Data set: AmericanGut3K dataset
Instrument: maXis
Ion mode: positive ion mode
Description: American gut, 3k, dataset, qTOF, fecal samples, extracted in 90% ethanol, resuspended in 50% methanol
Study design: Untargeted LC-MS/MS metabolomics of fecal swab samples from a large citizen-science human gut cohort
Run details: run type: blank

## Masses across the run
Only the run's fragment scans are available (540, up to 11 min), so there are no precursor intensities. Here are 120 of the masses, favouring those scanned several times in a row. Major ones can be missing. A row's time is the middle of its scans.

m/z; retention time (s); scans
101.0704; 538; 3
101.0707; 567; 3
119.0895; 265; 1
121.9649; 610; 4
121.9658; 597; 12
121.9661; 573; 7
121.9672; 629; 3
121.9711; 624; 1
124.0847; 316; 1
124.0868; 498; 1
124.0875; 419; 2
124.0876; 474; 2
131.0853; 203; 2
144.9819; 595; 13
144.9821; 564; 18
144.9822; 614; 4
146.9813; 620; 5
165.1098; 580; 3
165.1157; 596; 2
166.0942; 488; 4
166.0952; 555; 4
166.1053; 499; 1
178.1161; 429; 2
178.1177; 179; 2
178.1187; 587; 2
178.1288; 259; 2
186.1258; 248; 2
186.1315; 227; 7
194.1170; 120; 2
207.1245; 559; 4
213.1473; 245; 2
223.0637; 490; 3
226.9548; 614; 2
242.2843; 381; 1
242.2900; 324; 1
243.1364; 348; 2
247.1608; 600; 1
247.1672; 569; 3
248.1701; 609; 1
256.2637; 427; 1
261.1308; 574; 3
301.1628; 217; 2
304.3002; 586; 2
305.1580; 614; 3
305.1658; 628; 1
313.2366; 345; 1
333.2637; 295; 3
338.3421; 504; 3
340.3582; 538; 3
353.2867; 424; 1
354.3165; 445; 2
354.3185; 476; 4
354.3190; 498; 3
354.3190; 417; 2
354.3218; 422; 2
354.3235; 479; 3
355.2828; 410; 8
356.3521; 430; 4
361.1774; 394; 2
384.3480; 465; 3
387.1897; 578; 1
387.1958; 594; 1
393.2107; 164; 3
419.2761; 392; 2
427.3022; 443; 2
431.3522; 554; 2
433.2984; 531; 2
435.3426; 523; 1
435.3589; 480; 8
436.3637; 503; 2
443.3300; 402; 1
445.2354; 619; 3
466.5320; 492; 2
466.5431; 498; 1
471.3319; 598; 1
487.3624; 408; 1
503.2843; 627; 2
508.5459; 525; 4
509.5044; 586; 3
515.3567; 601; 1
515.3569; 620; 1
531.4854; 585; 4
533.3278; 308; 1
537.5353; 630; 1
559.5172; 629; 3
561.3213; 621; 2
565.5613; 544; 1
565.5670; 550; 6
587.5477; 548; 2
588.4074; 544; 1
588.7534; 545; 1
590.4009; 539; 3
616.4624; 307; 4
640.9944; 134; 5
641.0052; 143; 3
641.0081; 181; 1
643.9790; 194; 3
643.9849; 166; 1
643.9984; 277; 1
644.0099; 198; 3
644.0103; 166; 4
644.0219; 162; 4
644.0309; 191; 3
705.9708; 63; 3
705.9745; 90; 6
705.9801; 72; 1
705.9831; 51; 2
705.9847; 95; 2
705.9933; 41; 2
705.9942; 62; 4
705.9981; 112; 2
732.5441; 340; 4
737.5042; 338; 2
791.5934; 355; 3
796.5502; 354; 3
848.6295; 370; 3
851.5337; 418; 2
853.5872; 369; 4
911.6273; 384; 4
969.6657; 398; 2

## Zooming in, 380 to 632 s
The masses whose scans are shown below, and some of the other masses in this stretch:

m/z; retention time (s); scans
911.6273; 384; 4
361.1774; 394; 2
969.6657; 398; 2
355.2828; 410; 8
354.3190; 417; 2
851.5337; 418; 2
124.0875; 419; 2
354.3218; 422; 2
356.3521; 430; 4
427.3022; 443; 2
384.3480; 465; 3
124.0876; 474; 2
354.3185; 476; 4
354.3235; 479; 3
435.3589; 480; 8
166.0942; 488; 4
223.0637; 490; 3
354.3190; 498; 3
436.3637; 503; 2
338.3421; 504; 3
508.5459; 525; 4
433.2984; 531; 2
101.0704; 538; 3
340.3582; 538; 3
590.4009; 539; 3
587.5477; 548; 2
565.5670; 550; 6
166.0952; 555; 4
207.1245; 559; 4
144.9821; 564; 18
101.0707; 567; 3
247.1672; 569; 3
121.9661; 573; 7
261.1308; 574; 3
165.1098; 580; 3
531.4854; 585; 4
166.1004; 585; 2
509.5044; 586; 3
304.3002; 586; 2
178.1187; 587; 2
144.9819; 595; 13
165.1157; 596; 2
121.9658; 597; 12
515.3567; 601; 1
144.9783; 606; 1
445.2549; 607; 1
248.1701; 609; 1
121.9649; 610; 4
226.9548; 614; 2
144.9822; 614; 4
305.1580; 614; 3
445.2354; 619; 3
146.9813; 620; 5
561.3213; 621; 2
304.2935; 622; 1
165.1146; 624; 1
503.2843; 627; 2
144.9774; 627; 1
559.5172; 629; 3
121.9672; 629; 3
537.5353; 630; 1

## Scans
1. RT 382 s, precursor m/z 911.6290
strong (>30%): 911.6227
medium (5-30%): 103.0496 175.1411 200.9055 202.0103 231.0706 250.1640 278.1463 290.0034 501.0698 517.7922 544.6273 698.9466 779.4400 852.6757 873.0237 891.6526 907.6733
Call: Best ion formula, uncertain: C45H92NaO16+. Another ion of the same compound would help confirm this.

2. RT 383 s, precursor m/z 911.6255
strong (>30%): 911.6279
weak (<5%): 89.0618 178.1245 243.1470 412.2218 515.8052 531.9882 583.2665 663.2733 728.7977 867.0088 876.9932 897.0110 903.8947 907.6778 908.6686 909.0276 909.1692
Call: Best ion formula, uncertain: C45H92NaO16+. Another ion of the same compound would help confirm this.

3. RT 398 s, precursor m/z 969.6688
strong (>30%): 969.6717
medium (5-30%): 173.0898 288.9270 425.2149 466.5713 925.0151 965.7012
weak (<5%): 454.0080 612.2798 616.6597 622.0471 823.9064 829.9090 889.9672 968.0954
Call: Best ion formula, uncertain: C48H98NaO17+. Another ion of the same compound would help confirm this.

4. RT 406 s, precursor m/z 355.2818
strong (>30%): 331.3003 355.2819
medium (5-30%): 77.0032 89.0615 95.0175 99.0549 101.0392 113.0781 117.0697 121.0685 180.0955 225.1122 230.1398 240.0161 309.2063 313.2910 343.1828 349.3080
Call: Best ion formula, uncertain: C21H39O4+. This scan alone may not settle the call.

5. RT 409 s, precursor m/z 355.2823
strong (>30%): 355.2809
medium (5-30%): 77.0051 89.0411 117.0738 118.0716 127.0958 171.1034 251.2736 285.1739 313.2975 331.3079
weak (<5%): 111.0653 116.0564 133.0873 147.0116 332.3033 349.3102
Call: Best ion formula, uncertain: C21H39O4+. This scan alone may not settle the call.

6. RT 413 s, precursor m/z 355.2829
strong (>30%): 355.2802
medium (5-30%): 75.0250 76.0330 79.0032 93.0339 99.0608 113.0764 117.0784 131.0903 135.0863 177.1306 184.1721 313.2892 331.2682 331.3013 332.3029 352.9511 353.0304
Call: Fragments with one fitting formula: 93.0339 C6H5O+.

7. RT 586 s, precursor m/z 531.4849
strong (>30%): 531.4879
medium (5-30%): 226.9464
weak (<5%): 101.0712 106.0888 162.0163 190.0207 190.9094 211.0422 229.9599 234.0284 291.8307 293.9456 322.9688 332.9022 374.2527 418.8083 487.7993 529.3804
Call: Ion formula C32H64N2NaO2+; adduct and structure open. Another ion of the same compound would help confirm this.

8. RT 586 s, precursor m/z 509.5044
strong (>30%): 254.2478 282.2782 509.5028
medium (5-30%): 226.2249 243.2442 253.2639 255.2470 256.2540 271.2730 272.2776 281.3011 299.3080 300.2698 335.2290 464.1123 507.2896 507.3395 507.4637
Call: [M+H]+ of C32H64N2O2; a weak lead is N-[2-(tetradecanoylamino)ethyl]hexadecanamide, CCCCCCCCCCCCCCCC(=O)NCCNC(=O)CCCCCCCCCCCCC or something close to it. This scan alone may not settle the call. Confidence 0.58.

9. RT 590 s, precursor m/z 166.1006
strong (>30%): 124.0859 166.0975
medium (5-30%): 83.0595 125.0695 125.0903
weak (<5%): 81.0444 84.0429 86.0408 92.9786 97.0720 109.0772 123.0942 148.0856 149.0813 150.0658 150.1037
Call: Unassigned.

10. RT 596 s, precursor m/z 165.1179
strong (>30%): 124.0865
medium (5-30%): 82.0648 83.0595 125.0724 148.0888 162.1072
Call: Unassigned.

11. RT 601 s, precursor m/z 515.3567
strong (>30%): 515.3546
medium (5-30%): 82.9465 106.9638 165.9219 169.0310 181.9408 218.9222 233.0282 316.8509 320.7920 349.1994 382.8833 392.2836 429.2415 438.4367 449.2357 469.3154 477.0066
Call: Mass differences fit C2H6O to 469.3154. Best ion formula, uncertain: C28H51O8+. This scan alone may not settle the call.

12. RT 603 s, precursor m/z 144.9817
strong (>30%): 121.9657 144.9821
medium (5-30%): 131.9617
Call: Likely inorganic or metal-containing ion. Confidence 0.80.

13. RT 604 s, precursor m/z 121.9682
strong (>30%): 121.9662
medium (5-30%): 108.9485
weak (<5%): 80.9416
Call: Likely inorganic or metal-containing ion. This scan alone may not settle the call. Confidence 0.66.

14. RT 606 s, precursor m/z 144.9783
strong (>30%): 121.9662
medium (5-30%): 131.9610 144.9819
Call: Likely inorganic or metal-containing ion. This scan alone may not settle the call. Confidence 0.50.

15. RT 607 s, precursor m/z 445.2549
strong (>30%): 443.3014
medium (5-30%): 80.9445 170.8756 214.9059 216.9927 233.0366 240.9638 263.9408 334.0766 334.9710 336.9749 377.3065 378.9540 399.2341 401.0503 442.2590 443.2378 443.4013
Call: Best ion formula, uncertain: C24H38NaO6+. This scan alone may not settle the call.

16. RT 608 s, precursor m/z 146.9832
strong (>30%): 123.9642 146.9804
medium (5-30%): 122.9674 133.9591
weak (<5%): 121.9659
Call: Likely inorganic or metal-containing ion. Confidence 0.80.

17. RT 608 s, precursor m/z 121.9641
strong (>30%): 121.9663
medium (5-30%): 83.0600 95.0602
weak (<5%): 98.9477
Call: Likely inorganic or metal-containing ion. This scan alone may not settle the call. Confidence 0.68.

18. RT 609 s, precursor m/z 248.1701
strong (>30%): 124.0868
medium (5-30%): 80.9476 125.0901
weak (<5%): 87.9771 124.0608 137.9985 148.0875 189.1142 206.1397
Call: Best ion formula, uncertain: C11H23N2O4+. What was isolated is the M+1 isotope of that ion.

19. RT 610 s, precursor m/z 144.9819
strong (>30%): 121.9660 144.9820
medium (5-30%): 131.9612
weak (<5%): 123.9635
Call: Likely inorganic or metal-containing ion. Confidence 0.80.

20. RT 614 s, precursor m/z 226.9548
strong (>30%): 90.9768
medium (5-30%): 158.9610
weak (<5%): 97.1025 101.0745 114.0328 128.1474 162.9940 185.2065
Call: Likely inorganic or metal-containing ion. This scan alone may not settle the call. Confidence 0.67.

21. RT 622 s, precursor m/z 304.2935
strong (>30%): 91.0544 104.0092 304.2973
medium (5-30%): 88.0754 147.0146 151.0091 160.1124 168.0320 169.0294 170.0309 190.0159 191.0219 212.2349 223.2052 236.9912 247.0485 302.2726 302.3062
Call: Fragments with one fitting formula: 91.0544 C7H7+, 88.0754 C4H10NO+. Commonly read as 91.0544 (benzyl or tropylium), though other structures fit.

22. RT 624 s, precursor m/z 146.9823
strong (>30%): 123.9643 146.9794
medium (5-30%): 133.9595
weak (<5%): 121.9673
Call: Likely inorganic or metal-containing ion. Confidence 0.80.

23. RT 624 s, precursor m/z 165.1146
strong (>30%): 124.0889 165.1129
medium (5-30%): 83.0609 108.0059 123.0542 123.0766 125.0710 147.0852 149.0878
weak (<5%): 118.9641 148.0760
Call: Fragments with one fitting formula: 83.0609 C4H7N2+.

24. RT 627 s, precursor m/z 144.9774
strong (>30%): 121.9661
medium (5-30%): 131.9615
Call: Likely inorganic or metal-containing ion. Confidence 0.80.

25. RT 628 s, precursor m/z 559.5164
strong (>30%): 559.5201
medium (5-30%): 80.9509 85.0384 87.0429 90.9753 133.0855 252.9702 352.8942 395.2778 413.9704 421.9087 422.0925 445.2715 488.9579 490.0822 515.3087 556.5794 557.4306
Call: Best ion formula, uncertain: C34H68N2NaO2+. Another ion of the same compound would help confirm this.

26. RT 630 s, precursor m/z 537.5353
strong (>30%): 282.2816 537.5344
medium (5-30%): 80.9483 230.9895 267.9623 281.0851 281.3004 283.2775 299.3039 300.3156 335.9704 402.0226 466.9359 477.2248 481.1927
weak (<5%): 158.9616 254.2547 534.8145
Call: Likely formula C34H68N2O2 ([M+H]+, ion C34H69N2O2+).

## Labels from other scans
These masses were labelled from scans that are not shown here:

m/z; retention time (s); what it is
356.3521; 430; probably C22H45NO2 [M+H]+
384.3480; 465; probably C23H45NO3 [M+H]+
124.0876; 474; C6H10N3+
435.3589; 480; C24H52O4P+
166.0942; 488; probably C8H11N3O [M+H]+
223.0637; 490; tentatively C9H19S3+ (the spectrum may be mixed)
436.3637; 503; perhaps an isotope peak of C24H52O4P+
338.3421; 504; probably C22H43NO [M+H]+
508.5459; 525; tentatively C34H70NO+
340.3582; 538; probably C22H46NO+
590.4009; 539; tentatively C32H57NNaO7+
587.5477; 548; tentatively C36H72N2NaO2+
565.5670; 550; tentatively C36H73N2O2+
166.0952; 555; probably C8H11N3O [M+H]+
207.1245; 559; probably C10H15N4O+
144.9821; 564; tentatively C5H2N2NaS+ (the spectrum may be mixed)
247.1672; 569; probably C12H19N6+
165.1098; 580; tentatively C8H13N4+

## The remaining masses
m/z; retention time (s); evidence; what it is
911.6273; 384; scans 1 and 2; tentatively C45H92NaO16+
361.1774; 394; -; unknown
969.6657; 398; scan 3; tentatively C48H98NaO17+
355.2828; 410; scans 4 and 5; tentatively C21H39O4+
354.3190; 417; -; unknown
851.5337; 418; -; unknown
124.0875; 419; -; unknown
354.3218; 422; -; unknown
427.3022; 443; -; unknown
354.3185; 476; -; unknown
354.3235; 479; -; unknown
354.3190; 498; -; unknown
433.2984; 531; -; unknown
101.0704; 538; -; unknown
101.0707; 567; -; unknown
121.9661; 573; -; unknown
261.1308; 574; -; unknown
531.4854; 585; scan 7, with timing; probably [M+Na]+ of the molecule that gives 509.5044 (C32H64N2O2), usually a lab contaminant
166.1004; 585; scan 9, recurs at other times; unknown (perhaps background, or a peak's tail)
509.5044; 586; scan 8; tentatively N-[2-(tetradecanoylamino)ethyl]hexadecanamide or an isomer, C32H64N2O2 [M+H]+, usually a lab contaminant
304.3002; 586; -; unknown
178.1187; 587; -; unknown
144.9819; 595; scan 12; probably an inorganic or metal-containing ion
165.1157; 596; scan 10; unknown
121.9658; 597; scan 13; probably an inorganic or metal-containing ion
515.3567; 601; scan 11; tentatively C28H51O8+
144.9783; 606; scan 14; probably an inorganic or metal-containing ion
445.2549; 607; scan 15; tentatively C24H38NaO6+
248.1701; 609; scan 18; perhaps an isotope peak of C11H23N2O4+
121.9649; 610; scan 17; probably an inorganic or metal-containing ion
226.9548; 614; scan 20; probably an inorganic or metal-containing ion
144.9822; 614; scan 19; probably an inorganic or metal-containing ion
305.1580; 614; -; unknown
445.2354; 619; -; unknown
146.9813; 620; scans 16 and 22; probably an inorganic or metal-containing ion
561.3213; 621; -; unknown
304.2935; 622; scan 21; unknown
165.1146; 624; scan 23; unknown
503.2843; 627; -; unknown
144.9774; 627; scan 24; probably an inorganic or metal-containing ion
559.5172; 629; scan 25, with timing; probably [M+Na]+ of the molecule that gives 537.5353 (C34H68N2O2)
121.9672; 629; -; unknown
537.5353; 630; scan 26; probably C34H68N2O2 [M+H]+

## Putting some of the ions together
- At 586 s, 2 masses probably come from one molecule, tentatively N-[2-(tetradecanoylamino)ethyl]hexadecanamide or an isomer (C32H64N2O2), usually a lab contaminant: 509.5044 [M+H]+ and 531.4854 [M+Na]+.
- At 630 s, 2 masses probably come from one molecule, C34H68N2O2: 537.5353 [M+H]+ and 559.5172 [M+Na]+.